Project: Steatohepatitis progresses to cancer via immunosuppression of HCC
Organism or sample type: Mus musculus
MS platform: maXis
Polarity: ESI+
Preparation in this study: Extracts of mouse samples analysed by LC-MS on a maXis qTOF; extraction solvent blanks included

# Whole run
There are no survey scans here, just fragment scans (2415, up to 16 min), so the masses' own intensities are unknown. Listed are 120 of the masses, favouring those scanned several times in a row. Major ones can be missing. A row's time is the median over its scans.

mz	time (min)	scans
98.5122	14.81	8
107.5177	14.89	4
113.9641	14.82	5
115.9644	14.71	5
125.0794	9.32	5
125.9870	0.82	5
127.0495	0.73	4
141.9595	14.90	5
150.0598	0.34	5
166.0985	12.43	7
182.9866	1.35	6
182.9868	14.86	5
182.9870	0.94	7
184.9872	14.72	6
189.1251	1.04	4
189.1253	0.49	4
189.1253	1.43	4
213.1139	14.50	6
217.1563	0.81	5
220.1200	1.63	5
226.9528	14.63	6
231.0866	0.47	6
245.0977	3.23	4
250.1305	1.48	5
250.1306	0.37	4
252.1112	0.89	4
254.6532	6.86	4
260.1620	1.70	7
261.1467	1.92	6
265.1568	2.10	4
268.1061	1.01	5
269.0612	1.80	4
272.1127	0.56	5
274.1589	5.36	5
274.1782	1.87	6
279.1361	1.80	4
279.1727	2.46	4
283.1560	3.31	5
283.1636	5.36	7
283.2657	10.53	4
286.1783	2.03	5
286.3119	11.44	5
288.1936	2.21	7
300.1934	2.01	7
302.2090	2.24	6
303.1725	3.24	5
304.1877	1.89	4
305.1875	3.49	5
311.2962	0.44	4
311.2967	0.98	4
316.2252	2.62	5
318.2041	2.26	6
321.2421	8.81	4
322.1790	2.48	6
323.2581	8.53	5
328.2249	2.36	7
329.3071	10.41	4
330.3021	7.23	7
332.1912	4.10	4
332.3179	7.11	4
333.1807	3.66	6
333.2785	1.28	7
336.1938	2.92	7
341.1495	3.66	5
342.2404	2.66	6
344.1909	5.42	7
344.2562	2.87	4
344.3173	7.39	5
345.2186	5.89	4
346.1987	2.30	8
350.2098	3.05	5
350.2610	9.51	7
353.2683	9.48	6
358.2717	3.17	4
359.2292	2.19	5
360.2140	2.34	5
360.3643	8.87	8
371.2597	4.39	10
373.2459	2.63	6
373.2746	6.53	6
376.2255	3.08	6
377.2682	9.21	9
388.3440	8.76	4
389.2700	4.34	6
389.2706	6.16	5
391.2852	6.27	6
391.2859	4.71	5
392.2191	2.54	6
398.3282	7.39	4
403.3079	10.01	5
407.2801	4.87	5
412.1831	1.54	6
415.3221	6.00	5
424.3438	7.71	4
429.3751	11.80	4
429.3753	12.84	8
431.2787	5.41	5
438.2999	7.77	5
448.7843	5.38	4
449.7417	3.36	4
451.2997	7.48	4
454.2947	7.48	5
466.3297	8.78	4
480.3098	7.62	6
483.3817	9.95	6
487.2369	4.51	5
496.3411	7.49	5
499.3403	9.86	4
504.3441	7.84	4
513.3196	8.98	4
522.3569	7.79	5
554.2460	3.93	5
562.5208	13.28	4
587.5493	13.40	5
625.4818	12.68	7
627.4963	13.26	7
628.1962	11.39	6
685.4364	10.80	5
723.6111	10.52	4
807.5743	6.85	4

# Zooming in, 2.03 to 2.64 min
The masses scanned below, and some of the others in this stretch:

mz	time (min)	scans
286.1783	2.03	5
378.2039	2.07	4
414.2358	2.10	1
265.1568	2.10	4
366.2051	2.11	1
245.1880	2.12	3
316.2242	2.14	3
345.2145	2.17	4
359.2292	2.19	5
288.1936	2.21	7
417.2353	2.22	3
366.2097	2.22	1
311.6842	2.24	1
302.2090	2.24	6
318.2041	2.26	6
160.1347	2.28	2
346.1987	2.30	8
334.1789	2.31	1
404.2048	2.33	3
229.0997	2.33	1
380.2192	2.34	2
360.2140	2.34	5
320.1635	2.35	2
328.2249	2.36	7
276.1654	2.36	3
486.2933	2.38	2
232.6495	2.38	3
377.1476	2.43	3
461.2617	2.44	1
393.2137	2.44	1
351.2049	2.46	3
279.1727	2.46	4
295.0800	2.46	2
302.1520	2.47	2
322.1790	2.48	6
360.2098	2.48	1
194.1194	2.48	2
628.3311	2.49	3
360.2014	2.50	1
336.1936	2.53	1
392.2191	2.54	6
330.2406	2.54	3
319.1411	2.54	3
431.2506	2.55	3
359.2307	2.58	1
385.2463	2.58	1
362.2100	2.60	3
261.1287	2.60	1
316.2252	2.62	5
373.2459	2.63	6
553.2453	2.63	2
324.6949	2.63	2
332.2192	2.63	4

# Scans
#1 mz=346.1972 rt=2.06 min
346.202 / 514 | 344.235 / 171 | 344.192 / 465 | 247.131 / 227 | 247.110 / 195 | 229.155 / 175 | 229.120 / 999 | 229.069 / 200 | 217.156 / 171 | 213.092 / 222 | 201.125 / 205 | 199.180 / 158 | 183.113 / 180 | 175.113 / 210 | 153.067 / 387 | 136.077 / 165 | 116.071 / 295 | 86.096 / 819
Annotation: Mass differences fit C5H7NO3 to 217.156. By mass alone: 116.071 C5H10NO2+, 86.096 C5H12N+. Formula: undetermined. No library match.

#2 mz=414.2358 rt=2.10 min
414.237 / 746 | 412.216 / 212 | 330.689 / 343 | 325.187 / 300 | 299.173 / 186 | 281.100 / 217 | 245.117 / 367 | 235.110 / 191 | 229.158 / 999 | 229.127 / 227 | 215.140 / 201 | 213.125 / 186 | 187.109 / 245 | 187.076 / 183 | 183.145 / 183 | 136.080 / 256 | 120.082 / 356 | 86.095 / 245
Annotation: Likely formula C18H31N5O6 ([M+H]+, ion C18H32N5O6+). Confidence 0.91. Class: Polypeptides. This scan alone may not settle the call.
Peaks: 86.095 C5H12N+; 120.082 C8H10N+; 187.076 C12H11O2+; 213.125 C10H17N2O3+; 215.140 C10H19N2O3+; 245.117 C15H17O3+; 281.100 C14H17O6+; 325.187 C15H25N4O4+; 414.237 C18H32N5O6+ (precursor)

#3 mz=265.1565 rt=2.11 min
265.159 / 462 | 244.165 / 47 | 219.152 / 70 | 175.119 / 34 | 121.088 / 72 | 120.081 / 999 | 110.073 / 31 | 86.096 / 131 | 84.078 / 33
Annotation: Likely Phenylalanylvaline, CC(C)C(NC(=O)C(N)Cc1ccccc1)C(=O)O or a close isomer (C14H20N2O3, [M+H]+). Confidence 0.88. Class: Carboxylic acids and derivatives.
Peaks: 86.096 C5H12N+; 120.081 C8H10N+

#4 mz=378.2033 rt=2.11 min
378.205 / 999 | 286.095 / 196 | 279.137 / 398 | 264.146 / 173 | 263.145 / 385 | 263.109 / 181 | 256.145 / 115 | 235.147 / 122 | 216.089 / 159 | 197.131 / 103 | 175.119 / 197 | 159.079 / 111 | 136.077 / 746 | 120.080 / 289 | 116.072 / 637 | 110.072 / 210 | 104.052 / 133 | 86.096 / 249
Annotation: Best ion formula, uncertain: C19H28N3O5+. This scan alone may not settle the call. Confidence 0.68.
Peaks: 86.096 C5H12N+; 110.072 C5H8N3+; 116.072 C5H10NO2+; 120.080 C8H10N+; 136.077 C8H10NO+; 197.131 C15H17+; 235.147 C18H19+; 256.145 C15H18N3O+; 378.205 C19H28N3O5+ (precursor)
Candidates for C19H27N3O5 [M+H]+, with the chance of each: Val-Tyr-Pro, CC(C)C(N)C(=O)NC(Cc1ccc(O)cc1)C(=O)N1CCCC1C(=O)O: 0.24; Tyr-Val-Pro, CC(C)C(NC(=O)C(N)Cc1ccc(O)cc1)C(=O)N1CCCC1C(=O)O: 0.03; none of these: 0.73

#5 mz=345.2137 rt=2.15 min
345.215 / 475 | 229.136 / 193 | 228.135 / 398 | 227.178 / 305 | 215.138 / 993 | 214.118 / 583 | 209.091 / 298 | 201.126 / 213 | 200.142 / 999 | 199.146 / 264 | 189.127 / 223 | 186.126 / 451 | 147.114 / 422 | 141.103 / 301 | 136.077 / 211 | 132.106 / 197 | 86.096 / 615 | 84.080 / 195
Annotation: Likely formula C15H28N4O5 ([M+H]+, ion C15H29N4O5+). Confidence 0.93.
Peaks: 84.080 C5H10N+; 86.096 C5H12N+; 136.077 C8H10NO+; 141.103 C7H13N2O+; 186.126 C13H16N+; 189.127 C13H17O+; 200.142 C14H18N+; 214.118 C9H16N3O3+; 215.138 C10H19N2O3+; 228.135 C10H18N3O3+; 345.215 C15H29N4O5+ (precursor)
Candidates for C15H28N4O5 [M+H]+, with the chance of each: Asn-Val-Ile, CCC(C)C(NC(=O)C(NC(=O)C(N)CC(N)=O)C(C)C)C(=O)O: 0.07; Asn-Val-Leu, CC(C)CC(NC(=O)C(NC(=O)C(N)CC(N)=O)C(C)C)C(=O)O: 0.05; Asn-Ile-Val, CCC(C)C(NC(=O)C(N)CC(N)=O)C(=O)NC(C(=O)O)C(C)C: 0.03; none of these: 0.85

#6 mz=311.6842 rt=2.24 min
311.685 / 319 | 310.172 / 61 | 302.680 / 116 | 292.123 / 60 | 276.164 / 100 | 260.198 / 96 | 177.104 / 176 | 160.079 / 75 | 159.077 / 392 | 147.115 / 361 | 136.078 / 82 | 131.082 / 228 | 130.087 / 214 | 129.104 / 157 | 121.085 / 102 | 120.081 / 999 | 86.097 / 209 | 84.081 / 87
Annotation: By mass alone: 86.097 C5H12N+, 84.081 C5H10N+. Formula: undetermined. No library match.

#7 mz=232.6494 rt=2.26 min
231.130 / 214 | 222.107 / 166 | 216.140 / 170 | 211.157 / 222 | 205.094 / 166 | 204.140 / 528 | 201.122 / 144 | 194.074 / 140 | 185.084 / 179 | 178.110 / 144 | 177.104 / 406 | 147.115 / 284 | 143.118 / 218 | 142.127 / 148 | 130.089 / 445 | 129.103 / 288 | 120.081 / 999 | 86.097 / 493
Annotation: Formula: undetermined. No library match.

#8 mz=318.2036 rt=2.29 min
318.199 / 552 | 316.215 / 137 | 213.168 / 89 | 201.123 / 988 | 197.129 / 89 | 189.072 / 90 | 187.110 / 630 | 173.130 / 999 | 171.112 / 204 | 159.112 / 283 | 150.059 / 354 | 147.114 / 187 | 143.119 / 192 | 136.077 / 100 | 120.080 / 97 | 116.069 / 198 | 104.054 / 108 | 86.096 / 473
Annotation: Likely formula C14H27N3O5 ([M+H]+, ion C14H28N3O5+). Confidence 0.94. Class: Carboxylic acids and derivatives.
Peaks: 86.096 C5H12N+; 116.069 C5H10NO2+; 120.080 C8H10N+; 136.077 C8H10NO+; 143.119 C7H15N2O+; 147.114 C6H15N2O2+; 159.112 C7H15N2O2+; 171.112 C8H15N2O2+; 173.130 C8H17N2O2+; 197.129 C10H17N2O2+; 201.123 C9H17N2O3+; 318.199 C14H28N3O5+ (precursor)

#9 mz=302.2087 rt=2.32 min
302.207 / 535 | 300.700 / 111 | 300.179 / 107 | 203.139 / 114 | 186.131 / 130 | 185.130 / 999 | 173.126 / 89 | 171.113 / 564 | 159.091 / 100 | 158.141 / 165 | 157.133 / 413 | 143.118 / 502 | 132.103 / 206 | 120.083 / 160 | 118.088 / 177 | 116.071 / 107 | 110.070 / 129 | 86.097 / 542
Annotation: Likely formula C14H27N3O4 ([M+H]+, ion C14H28N3O4+). Confidence 0.94.
Peaks: 86.097 C5H12N+; 110.070 C5H8N3+; 116.071 C5H10NO2+; 118.088 C5H12NO2+; 132.103 C6H14NO2+; 143.118 C7H15N2O+; 157.133 C8H17N2O+; 159.091 C10H11N2+; 171.113 C8H15N2O2+; 185.130 C9H17N2O2+; 203.139 C9H19N2O3+; 302.207 C14H28N3O4+ (precursor)
Candidates for C14H27N3O4 [M+H]+, with the chance of each: Ala-Leu-Val, CC(C)CC(NC(=O)C(C)N)C(=O)NC(C(=O)O)C(C)C: 0.17; Ala-Ile-Val, CCC(C)C(NC(=O)C(C)N)C(=O)NC(C(=O)O)C(C)C: 0.09; Ala-Val-Leu, CC(C)CC(NC(=O)C(NC(=O)C(C)N)C(C)C)C(=O)O: 0.03; none of these: 0.71

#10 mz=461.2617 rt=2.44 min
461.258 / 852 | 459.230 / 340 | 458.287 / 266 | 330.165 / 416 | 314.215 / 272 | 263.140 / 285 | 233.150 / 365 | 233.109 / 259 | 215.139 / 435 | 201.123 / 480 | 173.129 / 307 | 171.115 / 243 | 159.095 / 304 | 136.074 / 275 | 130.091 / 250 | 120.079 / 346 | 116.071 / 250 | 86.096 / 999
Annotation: Likely formula C20H36N4O8 ([M+H]+, ion C20H37N4O8+). This scan alone may not settle the call. Confidence 0.81.
Peaks: 86.096 C5H12N+; 116.071 C5H10NO2+; 120.079 C8H10N+; 136.074 C8H10NO+; 171.115 C13H15+; 173.129 C8H17N2O2+; 201.123 C9H17N2O3+; 215.139 C10H19N2O3+; 233.109 C16H13N2+; 233.150 C10H21N2O4+; 330.165 C14H24N3O6+; 461.258 C20H37N4O8+ (precursor)

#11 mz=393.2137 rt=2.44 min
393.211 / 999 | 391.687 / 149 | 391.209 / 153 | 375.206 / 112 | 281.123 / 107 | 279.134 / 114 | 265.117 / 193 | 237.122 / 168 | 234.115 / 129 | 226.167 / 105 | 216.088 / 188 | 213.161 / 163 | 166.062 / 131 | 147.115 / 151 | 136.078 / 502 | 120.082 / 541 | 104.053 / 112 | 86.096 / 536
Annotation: Best ion formula, uncertain: C19H29N4O5+. This scan alone may not settle the call. Confidence 0.77.
Peaks: 86.096 C5H12N+; 120.082 C8H10N+; 147.115 C11H15+; 166.062 C7H8N3O2+; 213.161 C11H21N2O2+; 237.122 C12H17N2O3+; 265.117 C13H17N2O4+; 279.134 C14H19N2O4+; 281.123 C12H17N4O4+; 393.211 C19H29N4O5+ (precursor)

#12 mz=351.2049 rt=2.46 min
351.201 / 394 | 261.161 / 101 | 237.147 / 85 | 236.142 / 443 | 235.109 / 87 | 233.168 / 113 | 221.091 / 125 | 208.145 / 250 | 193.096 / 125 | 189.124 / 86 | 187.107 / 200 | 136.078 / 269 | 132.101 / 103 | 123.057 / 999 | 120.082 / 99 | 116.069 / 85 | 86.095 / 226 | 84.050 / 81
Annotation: Best ion formula, uncertain: C17H27N4O4+. Confidence 0.54.
Peaks: 86.095 C5H12N+; 116.069 C5H10NO2+; 120.082 C8H10N+; 123.057 C6H7N2O+; 187.107 C8H15N2O3+; 189.124 C8H17N2O3+; 193.096 C10H13N2O2+; 208.145 C11H18N3O+; 221.091 C11H13N2O3+; 235.109 C12H15N2O3+; 261.161 C15H21N2O2+; 351.201 C17H27N4O4+ (precursor)

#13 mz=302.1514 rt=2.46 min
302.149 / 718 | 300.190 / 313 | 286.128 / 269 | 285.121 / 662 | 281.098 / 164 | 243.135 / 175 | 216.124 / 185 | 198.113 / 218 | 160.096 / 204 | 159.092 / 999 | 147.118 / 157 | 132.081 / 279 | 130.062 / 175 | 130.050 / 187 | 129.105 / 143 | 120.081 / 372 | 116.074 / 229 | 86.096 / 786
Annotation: [M+H]+ of C16H19N3O3; a weak lead is trp-pro, NC(Cc1c[nH]c2ccccc12)C(=O)N1CCCC1C(=O)O or something close to it. Confidence 0.52. Class: Carboxylic acids and derivatives.
Peaks: 86.096 C5H12N+; 120.081 C8H10N+; 130.050 C5H8NO3+; 132.081 C9H10N+; 147.118 C11H15+; 159.092 C10H11N2+; 198.113 C10H16NO3+; 285.121 C16H17N2O3+; 302.149 C16H20N3O3+ (precursor)

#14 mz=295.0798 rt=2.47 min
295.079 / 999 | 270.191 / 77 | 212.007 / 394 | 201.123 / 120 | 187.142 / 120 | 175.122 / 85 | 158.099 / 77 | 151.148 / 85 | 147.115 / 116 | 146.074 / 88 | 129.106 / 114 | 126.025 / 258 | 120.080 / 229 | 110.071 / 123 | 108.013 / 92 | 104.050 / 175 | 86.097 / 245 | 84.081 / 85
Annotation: By mass alone: 86.097 C5H12N+, 84.081 C5H10N+. Formula: undetermined. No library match.

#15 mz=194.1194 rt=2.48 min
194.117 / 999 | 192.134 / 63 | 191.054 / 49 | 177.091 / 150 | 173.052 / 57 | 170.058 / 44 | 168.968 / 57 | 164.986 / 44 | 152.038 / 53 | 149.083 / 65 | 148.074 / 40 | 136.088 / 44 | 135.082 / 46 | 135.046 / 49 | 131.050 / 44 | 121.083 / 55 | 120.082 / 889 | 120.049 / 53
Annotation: Likely formula C11H15NO2 ([M+H]+, ion C11H16NO2+). Confidence 0.83.
Peaks: 120.082 C8H10N+; 131.050 C9H7O+; 135.082 C9H11O+; 148.074 C9H10NO+; 177.091 C11H13O2+; 194.117 C11H16NO2+ (precursor)
Candidates for C11H15NO2 [M+H]+, with the chance of each: Ethyl L-phenylalanate, CCOC(=O)C(N)Cc1ccccc1: 0.43; none of these: 0.57

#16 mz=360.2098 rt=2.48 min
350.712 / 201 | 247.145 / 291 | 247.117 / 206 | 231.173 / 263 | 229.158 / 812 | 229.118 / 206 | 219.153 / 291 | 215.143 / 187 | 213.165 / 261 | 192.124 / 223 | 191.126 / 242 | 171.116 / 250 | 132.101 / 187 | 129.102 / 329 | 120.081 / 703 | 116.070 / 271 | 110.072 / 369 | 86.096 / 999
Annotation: Likely formula C16H29N3O6 ([M+H]+, ion C16H30N3O6+). This scan alone may not settle the call. Confidence 0.85.
Peaks: 86.096 C5H12N+; 110.072 C5H8N3+; 116.070 C5H10NO2+; 120.081 C8H10N+; 129.102 C6H13N2O+; 132.101 C6H14NO2+; 171.116 C13H15+; 192.124 C8H18NO4+; 215.143 C15H19O+; 229.118 C10H17N2O4+; 247.117 C11H19O6+; 247.145 C14H19N2O2+

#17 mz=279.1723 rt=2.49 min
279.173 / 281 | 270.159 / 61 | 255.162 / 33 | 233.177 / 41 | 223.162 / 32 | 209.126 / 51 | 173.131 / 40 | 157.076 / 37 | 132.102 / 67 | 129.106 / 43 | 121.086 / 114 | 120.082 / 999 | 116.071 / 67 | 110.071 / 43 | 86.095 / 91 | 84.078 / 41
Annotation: [M+H]+ of C15H22N2O3; a weak lead is H-Phe-Leu-OH, CC(C)CC(NC(=O)C(N)Cc1ccccc1)C(=O)O or something close to it. Confidence 0.51. Class: Carboxylic acids and derivatives.
Peaks: 86.095 C5H12N+; 116.071 C5H10NO2+; 120.082 C8H10N+; 132.102 C6H14NO2+; 173.131 C13H17+; 209.126 C11H17N2O2+; 279.173 C15H23N2O3+ (precursor)

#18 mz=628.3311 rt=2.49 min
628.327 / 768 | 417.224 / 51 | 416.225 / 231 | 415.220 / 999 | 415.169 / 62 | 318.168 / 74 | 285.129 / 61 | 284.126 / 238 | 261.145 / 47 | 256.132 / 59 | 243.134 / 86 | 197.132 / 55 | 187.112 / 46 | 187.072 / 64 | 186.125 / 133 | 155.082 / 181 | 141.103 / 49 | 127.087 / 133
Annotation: Likely formula C27H45N7O10 ([M+H]+, ion C27H46N7O10+). Confidence 0.96.
Peaks: 127.087 C6H11N2O+; 141.103 C7H13N2O+; 155.082 C7H11N2O2+; 187.112 C13H15O+; 197.132 C15H17+; 415.169 C18H27N2O9+; 628.327 C27H46N7O10+ (precursor)
Candidates for C27H45N7O10 [M+H]+, with the chance of each: CCC(C)C(NC(=O)C(CCC(=O)O)NC(=O)CNC(=O)C1CCCN1C(=O)C(NC(=O)C(N)CC(N)=O)C(C)C)C(=O)O (in silico): 0.08; CC(C)CC(NC(=O)C(CCC(=O)O)NC(=O)CNC(=O)C1CCCN1C(=O)C(NC(=O)C(N)CC(N)=O)C(C)C)C(=O)O (in silico): 0.03; none of these: 0.89

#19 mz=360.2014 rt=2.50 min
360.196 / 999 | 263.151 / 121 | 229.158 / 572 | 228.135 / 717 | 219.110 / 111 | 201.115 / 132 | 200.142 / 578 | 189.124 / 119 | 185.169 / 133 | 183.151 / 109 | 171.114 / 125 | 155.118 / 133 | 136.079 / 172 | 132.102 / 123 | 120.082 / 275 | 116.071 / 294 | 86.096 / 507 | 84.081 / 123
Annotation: By mass alone: 116.071 C5H10NO2+, 86.096 C5H12N+, 84.081 C5H10N+. Formula: undetermined. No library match.

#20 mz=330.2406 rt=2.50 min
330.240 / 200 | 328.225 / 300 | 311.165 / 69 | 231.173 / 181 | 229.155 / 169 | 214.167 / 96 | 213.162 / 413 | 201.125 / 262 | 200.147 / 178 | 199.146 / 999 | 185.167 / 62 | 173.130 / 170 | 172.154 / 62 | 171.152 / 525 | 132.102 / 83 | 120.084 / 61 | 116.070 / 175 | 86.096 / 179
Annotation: Likely formula C16H31N3O4 ([M+H]+, ion C16H32N3O4+). Confidence 0.98.
Peaks: 86.096 C5H12N+; 116.070 C5H10NO2+; 132.102 C6H14NO2+; 185.167 C10H21N2O+; 213.162 C11H21N2O2+; 229.155 C11H21N2O3+; 330.240 C16H32N3O4+ (precursor)

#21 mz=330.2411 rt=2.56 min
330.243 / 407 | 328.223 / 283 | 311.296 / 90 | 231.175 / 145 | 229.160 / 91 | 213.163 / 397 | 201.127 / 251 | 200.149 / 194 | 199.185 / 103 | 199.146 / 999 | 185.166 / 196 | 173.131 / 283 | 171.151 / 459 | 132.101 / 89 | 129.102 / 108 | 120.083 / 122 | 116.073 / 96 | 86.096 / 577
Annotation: Likely formula C16H31N3O4 ([M+H]+, ion C16H32N3O4+). Confidence 0.96.
Peaks: 86.096 C5H12N+; 129.102 C6H13N2O+; 132.101 C6H14NO2+; 171.151 C9H19N2O+; 173.131 C13H17+; 185.166 C10H21N2O+; 199.146 C15H19+; 201.127 C14H17O+

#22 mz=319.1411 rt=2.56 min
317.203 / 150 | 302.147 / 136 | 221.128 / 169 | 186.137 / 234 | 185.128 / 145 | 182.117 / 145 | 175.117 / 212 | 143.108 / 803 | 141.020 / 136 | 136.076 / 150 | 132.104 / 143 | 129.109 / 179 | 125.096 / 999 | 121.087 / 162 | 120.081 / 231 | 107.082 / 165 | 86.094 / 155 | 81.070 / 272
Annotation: Mass differences fit C6H8O6 to 143.108. Formula: undetermined. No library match.

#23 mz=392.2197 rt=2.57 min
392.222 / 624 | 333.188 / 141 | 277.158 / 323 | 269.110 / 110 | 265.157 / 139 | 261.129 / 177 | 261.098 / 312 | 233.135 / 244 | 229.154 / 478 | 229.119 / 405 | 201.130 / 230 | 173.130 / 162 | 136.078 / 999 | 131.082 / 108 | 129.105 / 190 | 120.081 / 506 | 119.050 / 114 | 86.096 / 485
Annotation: Likely formula C20H29N3O5 ([M+H]+, ion C20H30N3O5+). This scan alone may not settle the call. Confidence 0.72.
Peaks: 86.096 C5H12N+; 119.050 C8H7O+; 120.081 C8H10N+; 131.082 C5H11N2O2+; 173.130 C8H17N2O2+; 229.119 C10H17N2O4+; 229.154 C11H21N2O3+; 233.135 C18H17+; 261.129 C19H17O+; 392.222 C20H30N3O5+ (precursor)
Candidates for C20H29N3O5 [M+H]+, with the chance of each: Tyr-Pro-Ile, CCC(C)C(NC(=O)C1CCCN1C(=O)C(N)Cc1ccc(O)cc1)C(=O)O: 0.06; Tyr-Pro-Leu, CC(C)CC(NC(=O)C1CCCN1C(=O)C(N)Cc1ccc(O)cc1)C(=O)O: 0.05; none of these: 0.89

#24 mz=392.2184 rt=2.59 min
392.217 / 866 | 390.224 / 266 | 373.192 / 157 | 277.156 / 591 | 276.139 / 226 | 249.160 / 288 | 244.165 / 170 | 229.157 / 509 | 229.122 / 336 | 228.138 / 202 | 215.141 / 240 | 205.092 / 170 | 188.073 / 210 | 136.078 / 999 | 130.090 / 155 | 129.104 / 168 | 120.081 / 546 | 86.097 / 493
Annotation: Likely formula C20H29N3O5 ([M+H]+, ion C20H30N3O5+). This scan alone may not settle the call. Confidence 0.74.
Peaks: 86.097 C5H12N+; 120.081 C8H10N+; 228.138 C15H18NO+; 229.122 C15H17O2+; 229.157 C16H21O+; 244.165 C11H22N3O3+; 249.160 C14H21N2O2+; 276.139 C19H18NO+; 277.156 C15H21N2O3+; 392.217 C20H30N3O5+ (precursor)
Candidates for C20H29N3O5 [M+H]+, with the chance of each: Tyr-Pro-Ile, CCC(C)C(NC(=O)C1CCCN1C(=O)C(N)Cc1ccc(O)cc1)C(=O)O: 0.06; Tyr-Pro-Leu, CC(C)CC(NC(=O)C1CCCN1C(=O)C(N)Cc1ccc(O)cc1)C(=O)O: 0.05; none of these: 0.89

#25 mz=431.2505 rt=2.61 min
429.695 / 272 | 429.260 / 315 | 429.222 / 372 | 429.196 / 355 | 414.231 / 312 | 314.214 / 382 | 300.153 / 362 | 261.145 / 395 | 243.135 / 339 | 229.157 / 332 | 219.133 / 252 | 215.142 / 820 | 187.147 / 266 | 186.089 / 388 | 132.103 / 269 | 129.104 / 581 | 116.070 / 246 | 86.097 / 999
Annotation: By mass alone: 116.070 C5H10NO2+, 86.097 C5H12N+. Formula: undetermined. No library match.

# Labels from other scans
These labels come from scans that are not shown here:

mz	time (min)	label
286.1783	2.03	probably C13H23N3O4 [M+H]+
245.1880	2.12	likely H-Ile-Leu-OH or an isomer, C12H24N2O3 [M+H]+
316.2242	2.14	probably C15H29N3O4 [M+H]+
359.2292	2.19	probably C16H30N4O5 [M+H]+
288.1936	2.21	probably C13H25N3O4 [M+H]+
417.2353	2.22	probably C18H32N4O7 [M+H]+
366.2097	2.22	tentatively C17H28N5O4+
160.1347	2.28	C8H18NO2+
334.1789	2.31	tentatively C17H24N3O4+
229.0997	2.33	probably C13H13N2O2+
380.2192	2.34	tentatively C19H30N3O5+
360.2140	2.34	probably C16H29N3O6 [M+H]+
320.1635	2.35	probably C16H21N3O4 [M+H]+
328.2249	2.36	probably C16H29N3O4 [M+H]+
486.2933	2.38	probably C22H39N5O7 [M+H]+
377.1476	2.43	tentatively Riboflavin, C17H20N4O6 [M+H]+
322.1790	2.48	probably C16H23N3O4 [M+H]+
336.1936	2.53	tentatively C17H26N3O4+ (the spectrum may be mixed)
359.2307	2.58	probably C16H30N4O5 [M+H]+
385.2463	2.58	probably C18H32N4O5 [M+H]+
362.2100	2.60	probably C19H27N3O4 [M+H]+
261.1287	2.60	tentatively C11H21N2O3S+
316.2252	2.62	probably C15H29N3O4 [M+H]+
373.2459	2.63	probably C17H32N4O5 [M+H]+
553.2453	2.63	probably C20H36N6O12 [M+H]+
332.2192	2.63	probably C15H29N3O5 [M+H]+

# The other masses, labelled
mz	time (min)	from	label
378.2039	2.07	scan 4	tentatively C19H28N3O5+
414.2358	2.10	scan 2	probably C18H31N5O6 [M+H]+
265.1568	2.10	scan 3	likely Phenylalanylvaline or an isomer, C14H20N2O3 [M+H]+
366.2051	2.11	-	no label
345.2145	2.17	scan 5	probably C15H28N4O5 [M+H]+
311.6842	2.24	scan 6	no label
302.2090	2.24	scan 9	probably C14H27N3O4 [M+H]+
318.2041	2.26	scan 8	probably C14H27N3O5 [M+H]+
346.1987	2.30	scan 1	no label
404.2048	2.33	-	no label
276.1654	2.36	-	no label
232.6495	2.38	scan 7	no label
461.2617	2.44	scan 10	probably C20H36N4O8 [M+H]+
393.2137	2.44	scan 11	tentatively C19H29N4O5+
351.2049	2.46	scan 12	tentatively C17H27N4O4+
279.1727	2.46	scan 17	tentatively H-Phe-Leu-OH or an isomer, C15H22N2O3 [M+H]+
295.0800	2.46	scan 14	no label
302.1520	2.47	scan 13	tentatively trp-pro or an isomer, C16H19N3O3 [M+H]+
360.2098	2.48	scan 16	probably C16H29N3O6 [M+H]+
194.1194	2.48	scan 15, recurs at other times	probably C11H15NO2 [M+H]+ (perhaps background, or a peak's tail)
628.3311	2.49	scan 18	probably C27H45N7O10 [M+H]+
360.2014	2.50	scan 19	no label
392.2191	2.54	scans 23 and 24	probably C20H29N3O5 [M+H]+
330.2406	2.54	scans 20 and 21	probably C16H31N3O4 [M+H]+
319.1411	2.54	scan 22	no label
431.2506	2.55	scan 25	no label
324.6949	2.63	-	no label